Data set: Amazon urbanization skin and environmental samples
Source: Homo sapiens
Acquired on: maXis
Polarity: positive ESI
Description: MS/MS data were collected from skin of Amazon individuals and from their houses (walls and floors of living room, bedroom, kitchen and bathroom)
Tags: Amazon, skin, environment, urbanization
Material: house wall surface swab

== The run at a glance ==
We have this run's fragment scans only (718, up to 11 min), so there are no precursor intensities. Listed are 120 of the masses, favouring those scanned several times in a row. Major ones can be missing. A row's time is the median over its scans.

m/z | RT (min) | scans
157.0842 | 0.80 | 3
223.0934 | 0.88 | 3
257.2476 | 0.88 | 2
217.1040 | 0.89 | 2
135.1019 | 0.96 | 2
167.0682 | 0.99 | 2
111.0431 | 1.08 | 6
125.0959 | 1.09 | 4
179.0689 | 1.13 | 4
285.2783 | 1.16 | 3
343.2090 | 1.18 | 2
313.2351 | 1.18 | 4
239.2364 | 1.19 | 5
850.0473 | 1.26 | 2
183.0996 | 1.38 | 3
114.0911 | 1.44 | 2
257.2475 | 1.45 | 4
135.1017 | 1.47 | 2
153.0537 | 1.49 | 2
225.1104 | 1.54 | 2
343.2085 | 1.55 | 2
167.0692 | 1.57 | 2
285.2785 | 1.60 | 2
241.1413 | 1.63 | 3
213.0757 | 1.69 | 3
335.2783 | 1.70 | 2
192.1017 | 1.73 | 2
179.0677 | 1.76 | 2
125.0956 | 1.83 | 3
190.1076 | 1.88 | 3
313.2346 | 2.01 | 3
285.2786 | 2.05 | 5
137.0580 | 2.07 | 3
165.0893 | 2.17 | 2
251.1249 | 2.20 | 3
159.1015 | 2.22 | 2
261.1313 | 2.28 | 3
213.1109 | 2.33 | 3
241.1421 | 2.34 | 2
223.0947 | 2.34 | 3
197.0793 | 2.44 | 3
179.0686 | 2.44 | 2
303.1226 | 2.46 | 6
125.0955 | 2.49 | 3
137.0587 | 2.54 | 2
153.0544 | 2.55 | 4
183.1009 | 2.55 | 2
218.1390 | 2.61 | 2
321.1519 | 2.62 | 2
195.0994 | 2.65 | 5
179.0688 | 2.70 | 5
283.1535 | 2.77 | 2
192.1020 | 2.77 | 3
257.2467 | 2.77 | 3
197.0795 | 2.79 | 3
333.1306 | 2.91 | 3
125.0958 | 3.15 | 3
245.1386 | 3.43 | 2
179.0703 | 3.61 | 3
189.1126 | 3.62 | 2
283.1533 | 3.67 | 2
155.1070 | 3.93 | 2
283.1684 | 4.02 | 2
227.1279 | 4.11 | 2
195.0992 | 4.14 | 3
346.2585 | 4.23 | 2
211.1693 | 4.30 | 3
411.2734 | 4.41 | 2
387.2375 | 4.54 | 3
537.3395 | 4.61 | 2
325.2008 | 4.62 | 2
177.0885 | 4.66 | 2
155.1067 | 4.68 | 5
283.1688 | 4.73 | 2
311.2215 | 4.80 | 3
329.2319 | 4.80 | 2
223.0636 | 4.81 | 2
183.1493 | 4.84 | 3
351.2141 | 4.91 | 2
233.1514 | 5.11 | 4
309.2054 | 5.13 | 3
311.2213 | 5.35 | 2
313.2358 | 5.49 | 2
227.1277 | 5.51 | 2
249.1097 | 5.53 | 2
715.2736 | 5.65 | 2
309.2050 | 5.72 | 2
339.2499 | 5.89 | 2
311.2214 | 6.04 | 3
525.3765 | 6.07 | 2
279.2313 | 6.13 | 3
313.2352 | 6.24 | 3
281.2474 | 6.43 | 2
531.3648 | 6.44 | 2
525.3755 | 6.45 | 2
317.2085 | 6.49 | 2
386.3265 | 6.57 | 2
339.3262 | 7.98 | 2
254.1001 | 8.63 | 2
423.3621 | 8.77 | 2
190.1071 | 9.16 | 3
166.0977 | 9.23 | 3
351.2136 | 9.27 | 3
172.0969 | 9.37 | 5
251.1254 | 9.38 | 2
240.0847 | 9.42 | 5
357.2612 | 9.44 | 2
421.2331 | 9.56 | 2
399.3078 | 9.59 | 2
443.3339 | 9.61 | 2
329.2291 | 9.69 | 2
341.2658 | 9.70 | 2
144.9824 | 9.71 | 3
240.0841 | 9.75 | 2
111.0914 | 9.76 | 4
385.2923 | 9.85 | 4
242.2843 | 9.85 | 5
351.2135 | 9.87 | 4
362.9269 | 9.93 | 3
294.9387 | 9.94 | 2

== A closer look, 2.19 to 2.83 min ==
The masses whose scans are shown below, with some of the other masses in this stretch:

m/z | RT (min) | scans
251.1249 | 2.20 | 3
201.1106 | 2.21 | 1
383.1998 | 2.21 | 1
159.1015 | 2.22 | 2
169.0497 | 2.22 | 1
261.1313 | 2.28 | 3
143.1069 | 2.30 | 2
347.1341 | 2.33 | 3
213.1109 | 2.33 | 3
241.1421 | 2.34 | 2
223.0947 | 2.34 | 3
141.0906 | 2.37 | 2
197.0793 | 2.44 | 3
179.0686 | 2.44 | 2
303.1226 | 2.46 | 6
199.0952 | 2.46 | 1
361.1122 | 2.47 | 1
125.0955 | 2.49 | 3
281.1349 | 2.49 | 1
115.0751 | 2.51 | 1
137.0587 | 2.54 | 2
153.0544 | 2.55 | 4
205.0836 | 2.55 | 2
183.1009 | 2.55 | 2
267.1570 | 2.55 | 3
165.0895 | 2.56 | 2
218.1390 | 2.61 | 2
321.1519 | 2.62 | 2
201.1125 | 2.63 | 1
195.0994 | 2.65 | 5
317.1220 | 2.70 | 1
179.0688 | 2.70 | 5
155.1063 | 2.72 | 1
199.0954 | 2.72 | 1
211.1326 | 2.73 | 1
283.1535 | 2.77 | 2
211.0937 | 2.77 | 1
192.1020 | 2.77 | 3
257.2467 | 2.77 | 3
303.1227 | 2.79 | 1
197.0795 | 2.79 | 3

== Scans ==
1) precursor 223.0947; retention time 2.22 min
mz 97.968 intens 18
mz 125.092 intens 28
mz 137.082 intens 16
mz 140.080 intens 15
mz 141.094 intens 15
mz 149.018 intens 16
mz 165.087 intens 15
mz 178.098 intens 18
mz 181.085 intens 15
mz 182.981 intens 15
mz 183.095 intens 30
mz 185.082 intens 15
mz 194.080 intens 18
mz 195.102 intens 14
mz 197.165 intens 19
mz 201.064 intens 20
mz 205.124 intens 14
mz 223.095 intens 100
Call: Tentative composition C10H16NaO4+. The call may need more than this one scan. Much of the strong signal is not assigned to this ion.

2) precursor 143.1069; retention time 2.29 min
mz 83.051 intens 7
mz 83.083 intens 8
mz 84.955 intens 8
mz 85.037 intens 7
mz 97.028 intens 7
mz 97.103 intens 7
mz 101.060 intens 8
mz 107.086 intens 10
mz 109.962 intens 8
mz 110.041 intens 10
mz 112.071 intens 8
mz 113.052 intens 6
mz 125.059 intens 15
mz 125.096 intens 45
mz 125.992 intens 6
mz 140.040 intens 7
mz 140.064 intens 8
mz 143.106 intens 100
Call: The ion is C8H15O2+.

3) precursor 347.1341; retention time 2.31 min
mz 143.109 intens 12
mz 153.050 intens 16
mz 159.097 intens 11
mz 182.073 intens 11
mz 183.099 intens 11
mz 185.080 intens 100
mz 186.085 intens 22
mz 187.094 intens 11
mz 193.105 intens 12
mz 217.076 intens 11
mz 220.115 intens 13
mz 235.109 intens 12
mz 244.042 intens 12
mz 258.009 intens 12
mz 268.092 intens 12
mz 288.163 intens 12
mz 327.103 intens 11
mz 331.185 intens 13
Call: The ion is C15H23O9+. A better scan would help confirm this. Much of the strong signal is not assigned to this ion.

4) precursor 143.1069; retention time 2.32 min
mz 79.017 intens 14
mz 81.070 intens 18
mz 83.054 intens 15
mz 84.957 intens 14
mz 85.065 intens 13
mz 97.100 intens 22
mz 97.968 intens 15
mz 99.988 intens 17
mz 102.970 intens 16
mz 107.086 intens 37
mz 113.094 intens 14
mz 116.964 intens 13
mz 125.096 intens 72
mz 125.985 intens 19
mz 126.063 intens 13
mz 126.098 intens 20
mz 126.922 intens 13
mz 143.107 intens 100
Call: C8H15O2+; most likely C8H14O2 as [M+H]+. No structure assigned.

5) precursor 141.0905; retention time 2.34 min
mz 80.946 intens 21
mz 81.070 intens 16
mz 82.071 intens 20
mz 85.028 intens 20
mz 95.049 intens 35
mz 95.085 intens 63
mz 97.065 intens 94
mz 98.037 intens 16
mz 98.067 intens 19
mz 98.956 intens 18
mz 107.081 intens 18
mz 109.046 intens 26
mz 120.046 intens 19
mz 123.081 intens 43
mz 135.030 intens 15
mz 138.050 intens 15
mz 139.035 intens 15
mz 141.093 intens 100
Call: Mass differences fit CH2O2 to 95.085, C2H6O to 95.049, C4H8 to 85.028, C2H4O2 to 81.070. Ranked ion formulas (unconfirmed): C8H13O2+, score 0.79. Assuming C8H13O2+: assigned ions: 123.081 C8H11O+, 97.065 C6H9O+, 95.085 C7H11+, 95.049 C6H7O+, 85.028 C4H5O2+, 81.070 C6H9+. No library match.

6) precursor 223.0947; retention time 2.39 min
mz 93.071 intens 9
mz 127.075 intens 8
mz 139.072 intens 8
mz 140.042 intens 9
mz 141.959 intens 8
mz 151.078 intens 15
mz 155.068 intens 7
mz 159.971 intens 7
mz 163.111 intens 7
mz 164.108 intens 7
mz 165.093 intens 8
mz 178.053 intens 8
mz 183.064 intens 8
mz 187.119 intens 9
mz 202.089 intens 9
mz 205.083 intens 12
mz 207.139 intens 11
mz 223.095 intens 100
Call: Tentative composition C12H15O4+. The call may need more than this one scan.

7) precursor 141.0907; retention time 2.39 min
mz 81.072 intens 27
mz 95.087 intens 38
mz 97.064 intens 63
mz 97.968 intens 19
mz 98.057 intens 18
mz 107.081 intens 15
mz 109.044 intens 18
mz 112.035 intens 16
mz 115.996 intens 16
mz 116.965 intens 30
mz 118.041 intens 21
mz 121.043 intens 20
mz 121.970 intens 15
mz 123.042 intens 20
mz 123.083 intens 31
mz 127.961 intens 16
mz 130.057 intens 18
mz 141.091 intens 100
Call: The ion is C8H13O2+.

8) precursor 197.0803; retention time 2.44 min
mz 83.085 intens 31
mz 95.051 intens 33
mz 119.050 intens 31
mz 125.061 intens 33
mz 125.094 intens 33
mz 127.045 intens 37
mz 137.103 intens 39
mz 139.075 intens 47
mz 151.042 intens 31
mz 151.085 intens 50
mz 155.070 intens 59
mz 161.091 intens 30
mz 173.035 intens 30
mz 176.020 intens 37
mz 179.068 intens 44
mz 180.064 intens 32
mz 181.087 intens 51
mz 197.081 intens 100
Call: The ion is C10H13O4+. Much of the strong signal is not assigned to this ion.

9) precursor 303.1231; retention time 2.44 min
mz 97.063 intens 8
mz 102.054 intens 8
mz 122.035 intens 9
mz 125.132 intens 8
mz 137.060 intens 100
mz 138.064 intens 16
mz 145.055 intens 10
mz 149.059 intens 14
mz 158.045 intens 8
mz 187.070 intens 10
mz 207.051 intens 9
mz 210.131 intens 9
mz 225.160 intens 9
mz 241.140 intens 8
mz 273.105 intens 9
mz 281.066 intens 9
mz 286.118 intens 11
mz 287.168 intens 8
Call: The ion is C17H19O5+. Estimated probability 0.97.
Assigned peaks: 286.118 C17H18O4+•; 149.059 C9H9O2+ (loss of C8H10O3); 137.060 C8H9O2+ (loss of C9H10O3)

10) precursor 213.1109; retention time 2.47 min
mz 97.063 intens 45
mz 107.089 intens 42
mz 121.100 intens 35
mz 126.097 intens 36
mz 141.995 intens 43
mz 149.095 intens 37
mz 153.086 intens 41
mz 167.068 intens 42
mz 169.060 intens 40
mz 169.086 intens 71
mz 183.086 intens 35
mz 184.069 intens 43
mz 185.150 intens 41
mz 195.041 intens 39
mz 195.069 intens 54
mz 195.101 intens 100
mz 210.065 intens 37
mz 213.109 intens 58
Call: Mass differences fit H2O to 195.101, C2H6O to 167.068, CH2O2 + H2O to 149.095. No formula scored well. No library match.

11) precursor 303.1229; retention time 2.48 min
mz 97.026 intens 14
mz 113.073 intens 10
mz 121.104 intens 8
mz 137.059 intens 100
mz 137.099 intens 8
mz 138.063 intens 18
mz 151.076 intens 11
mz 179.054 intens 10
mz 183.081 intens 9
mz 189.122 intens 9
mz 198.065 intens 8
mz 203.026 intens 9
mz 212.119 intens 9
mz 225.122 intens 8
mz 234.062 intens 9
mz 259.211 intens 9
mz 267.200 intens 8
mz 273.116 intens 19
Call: Tentative composition C17H19O5+. Estimated probability 0.84.
Assigned peaks: 183.081 C13H11O+ (loss of C4H8O4); 151.076 C9H11O2+ (loss of C8H8O3); 137.059 C8H9O2+ (loss of C9H10O3)

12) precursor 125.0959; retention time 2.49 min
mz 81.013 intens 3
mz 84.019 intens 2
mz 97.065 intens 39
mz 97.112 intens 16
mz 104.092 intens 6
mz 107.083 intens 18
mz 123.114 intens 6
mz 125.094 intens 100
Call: Mass differences fit C2H4 to 97.065. Small ions: 97.065 C6H9O+. No formula scored well. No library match.

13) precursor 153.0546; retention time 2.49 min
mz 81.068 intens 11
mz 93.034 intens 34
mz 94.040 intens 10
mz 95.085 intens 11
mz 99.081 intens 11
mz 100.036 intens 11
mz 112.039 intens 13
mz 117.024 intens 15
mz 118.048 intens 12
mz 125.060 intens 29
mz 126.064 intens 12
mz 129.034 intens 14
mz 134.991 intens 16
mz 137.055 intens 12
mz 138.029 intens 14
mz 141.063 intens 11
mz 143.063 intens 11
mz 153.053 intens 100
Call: The ion is C8H9O3+.

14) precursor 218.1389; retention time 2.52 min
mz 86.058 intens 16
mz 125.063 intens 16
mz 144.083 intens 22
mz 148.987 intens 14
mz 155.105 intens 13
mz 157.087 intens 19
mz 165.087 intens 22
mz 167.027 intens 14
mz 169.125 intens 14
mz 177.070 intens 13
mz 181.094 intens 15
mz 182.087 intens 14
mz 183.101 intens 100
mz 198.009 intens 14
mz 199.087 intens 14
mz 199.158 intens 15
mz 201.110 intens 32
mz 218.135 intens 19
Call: The ion is C10H20NO4+. Much of the strong signal is not assigned to this ion.

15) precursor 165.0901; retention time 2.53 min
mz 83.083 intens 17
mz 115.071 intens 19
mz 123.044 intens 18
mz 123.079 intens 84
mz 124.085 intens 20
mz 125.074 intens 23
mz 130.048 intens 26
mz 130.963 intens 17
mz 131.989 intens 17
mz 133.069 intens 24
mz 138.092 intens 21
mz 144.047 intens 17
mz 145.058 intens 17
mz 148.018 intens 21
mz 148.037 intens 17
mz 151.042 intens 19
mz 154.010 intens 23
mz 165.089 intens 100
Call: Mass differences fit C2H2O to 123.079, C3H6 to 123.044. No formula scored well. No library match.

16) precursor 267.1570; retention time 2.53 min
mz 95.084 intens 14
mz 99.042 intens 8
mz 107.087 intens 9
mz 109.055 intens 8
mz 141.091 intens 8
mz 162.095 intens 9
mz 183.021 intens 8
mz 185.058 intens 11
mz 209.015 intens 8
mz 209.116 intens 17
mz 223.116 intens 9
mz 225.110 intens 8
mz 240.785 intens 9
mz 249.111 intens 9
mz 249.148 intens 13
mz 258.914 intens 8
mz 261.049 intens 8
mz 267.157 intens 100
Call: Tentative composition C13H24NaO4+.

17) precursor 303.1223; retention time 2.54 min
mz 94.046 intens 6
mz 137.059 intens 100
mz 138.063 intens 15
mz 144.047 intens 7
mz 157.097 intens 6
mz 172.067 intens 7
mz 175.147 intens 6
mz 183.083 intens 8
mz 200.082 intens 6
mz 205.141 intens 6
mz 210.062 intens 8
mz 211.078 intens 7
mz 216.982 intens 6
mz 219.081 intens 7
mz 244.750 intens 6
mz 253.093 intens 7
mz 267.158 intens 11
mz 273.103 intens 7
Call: C17H19O5+; most likely C17H18O5 as [M+H]+. No structure assigned. Estimated probability 0.77.
Structure candidates for C17H18O5 [M+H]+, most likely first: COc1ccc(CCC(=O)c2c(O)cc(C)cc2O)cc1O: 0.08; 1,3-bis(4-hydroxy-3-methoxyphenyl)propan-2-one, COc1cc(CC(=O)Cc2ccc(O)c(OC)c2)ccc1O: 0.05; not listed: 0.87
Assigned peaks: 219.081 C16H11O+; 137.059 C8H9O2+ (loss of C9H10O3)

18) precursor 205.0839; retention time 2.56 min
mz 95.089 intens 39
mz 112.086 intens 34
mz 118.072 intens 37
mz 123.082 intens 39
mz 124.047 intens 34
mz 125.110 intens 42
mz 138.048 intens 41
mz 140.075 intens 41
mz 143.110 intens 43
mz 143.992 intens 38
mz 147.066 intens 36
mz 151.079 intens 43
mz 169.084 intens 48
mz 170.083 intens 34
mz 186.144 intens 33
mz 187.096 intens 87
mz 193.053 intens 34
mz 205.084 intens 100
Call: Tentative composition C10H14NaO3+. A better scan would help confirm this. Much of the strong signal is not assigned to this ion.

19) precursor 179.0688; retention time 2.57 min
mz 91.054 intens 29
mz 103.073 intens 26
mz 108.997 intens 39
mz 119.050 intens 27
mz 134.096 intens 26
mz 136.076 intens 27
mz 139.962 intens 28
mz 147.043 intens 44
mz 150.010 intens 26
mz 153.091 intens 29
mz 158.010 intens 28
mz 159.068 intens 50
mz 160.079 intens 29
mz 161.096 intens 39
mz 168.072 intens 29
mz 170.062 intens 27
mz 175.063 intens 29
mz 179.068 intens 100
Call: Mass differences fit CH4O to 147.043. Small ions: 91.054 C7H7+. Often a marker: 91.054 (benzyl or tropylium); isomers are possible. No formula scored well. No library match.

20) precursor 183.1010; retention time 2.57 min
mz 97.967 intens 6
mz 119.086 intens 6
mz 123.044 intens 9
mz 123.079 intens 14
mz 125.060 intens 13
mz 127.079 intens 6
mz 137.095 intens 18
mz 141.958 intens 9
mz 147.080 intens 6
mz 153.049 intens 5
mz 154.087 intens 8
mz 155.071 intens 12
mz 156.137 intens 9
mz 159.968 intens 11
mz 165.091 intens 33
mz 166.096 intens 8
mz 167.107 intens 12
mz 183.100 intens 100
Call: Mass differences fit H2O to 165.091, CH2O2 to 137.095, C2H4O2 to 123.079, CH2O2 + H2O to 119.086. Small ions: 155.071 C8H11O3+, 125.060 C7H9O2+, 119.086 C9H11+. No formula scored well. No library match.

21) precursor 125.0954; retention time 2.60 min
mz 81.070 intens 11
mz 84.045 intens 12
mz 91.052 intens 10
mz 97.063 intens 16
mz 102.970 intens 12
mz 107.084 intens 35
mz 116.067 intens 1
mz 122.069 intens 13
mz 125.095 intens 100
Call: Tentative composition C8H13O+. A better scan would help confirm this.

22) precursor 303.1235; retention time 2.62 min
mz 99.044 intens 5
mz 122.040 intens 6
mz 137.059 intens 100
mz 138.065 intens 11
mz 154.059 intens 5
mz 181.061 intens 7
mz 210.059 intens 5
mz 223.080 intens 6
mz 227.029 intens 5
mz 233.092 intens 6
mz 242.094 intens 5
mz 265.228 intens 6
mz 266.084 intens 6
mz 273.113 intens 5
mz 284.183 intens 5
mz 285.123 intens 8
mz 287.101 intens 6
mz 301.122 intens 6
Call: C17H19O5+; most likely C17H18O5 as [M+H]+. No structure assigned. Estimated probability 0.80.
Assigned peaks: 273.113 C16H17O4+ (loss of CH2O); 137.059 C8H9O2+ (loss of C9H10O3); 99.044 C5H7O2+

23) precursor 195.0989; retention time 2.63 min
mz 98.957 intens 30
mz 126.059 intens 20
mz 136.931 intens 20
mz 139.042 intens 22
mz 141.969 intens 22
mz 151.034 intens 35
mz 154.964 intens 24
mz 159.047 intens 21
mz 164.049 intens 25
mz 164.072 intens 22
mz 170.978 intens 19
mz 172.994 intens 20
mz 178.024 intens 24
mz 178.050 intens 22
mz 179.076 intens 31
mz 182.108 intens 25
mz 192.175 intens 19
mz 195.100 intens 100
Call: No formula scored well. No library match.

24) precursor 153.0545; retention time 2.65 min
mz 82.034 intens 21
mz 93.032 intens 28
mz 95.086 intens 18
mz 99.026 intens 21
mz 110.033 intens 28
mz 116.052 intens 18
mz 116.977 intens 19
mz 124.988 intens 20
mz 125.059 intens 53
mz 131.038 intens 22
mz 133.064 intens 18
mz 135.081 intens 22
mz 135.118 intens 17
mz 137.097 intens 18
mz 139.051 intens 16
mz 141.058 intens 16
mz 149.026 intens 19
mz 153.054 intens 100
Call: Tentative composition C8H9O3+. Much of the strong signal is not assigned to this ion.

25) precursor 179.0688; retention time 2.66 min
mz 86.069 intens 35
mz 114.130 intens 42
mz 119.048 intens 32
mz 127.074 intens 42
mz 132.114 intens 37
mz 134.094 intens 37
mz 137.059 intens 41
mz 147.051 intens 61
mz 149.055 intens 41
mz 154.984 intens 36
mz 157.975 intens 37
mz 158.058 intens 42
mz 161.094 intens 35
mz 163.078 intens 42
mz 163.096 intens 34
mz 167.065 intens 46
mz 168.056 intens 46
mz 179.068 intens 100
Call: Mass differences fit C2H2O to 137.059, C2H4O2 to 119.048. No formula scored well. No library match.

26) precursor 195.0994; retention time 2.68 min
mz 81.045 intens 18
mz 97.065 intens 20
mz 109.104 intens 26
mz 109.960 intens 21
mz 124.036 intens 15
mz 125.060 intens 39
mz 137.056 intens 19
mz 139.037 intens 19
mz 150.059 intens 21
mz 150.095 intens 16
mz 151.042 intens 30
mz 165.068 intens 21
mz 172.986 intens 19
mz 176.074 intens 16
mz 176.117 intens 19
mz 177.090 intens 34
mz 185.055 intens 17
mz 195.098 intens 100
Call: Tentative composition C9H16NaO3+.

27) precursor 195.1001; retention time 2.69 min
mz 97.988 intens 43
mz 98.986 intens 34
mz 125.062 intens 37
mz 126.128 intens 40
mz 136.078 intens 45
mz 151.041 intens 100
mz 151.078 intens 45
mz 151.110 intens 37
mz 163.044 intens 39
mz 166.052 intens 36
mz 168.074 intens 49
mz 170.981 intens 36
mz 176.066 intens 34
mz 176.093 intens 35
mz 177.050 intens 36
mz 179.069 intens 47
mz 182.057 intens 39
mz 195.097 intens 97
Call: Mass differences fit CO2 to 151.110. No formula scored well. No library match.

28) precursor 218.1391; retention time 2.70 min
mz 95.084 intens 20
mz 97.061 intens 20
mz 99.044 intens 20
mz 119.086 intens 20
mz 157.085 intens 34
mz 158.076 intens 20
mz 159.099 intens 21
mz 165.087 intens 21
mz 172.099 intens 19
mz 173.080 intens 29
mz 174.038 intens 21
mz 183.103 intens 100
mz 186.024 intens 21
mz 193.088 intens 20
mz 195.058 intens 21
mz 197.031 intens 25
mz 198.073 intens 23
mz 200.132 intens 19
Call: The ion is C10H20NO4+. Much of the strong signal is not assigned to this ion.

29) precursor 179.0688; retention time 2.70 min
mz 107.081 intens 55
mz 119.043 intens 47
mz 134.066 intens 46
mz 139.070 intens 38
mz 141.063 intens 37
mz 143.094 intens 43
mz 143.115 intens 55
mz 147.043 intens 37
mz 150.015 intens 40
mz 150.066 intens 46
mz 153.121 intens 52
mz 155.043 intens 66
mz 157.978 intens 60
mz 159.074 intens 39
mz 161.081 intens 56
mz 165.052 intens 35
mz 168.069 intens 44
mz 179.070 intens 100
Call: Mass differences fit CH4O to 147.043. No formula scored well. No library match.

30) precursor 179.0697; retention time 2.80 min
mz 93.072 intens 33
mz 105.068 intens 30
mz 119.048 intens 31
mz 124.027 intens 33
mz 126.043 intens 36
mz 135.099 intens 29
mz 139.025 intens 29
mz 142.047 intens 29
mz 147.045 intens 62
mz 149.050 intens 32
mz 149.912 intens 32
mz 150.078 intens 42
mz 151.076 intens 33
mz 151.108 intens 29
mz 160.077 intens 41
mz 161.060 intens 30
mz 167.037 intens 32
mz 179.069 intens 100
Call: Mass differences fit CO to 151.076, C2H4O2 to 119.048, C2H2O3 to 105.068. No formula scored well. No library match.

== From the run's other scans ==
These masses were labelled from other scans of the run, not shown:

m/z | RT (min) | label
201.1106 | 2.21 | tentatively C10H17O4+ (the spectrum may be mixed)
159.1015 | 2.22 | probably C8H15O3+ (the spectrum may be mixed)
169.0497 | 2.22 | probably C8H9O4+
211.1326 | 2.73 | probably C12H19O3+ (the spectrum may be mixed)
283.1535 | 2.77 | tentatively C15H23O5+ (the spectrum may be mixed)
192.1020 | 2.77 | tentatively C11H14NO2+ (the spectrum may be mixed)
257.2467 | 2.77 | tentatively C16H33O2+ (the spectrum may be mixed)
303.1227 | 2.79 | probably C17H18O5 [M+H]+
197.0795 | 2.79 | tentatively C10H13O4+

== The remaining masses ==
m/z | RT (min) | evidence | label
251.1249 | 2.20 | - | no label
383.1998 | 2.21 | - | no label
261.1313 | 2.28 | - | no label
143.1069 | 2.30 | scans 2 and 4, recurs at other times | probably C8H14O2 [M+H]+ (perhaps background, or a peak's tail)
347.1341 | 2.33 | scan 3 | probably C15H23O9+ (the spectrum may be mixed)
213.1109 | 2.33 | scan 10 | no label
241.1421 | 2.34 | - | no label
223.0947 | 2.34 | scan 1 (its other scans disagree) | tentatively C10H16NaO4+ (the spectrum may be mixed)
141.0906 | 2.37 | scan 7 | probably C8H13O2+
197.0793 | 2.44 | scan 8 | probably C10H13O4+ (the spectrum may be mixed)
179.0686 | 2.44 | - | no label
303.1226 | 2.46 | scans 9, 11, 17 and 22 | probably C17H18O5 [M+H]+
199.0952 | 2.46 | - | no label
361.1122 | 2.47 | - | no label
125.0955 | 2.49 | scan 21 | tentatively C8H13O+
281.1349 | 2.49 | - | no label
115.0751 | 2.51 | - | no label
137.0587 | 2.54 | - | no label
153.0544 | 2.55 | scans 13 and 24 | probably C8H9O3+
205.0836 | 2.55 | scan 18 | tentatively C10H14NaO3+ (the spectrum may be mixed)
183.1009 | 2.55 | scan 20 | no label
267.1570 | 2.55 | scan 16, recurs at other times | tentatively C13H24NaO4+ (perhaps background, or a peak's tail)
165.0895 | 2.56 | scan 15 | no label
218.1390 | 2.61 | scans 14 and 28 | probably C10H20NO4+ (the spectrum may be mixed)
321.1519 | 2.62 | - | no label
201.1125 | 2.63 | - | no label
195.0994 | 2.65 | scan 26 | tentatively C9H16NaO3+
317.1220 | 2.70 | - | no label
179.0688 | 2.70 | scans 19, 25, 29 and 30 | no label
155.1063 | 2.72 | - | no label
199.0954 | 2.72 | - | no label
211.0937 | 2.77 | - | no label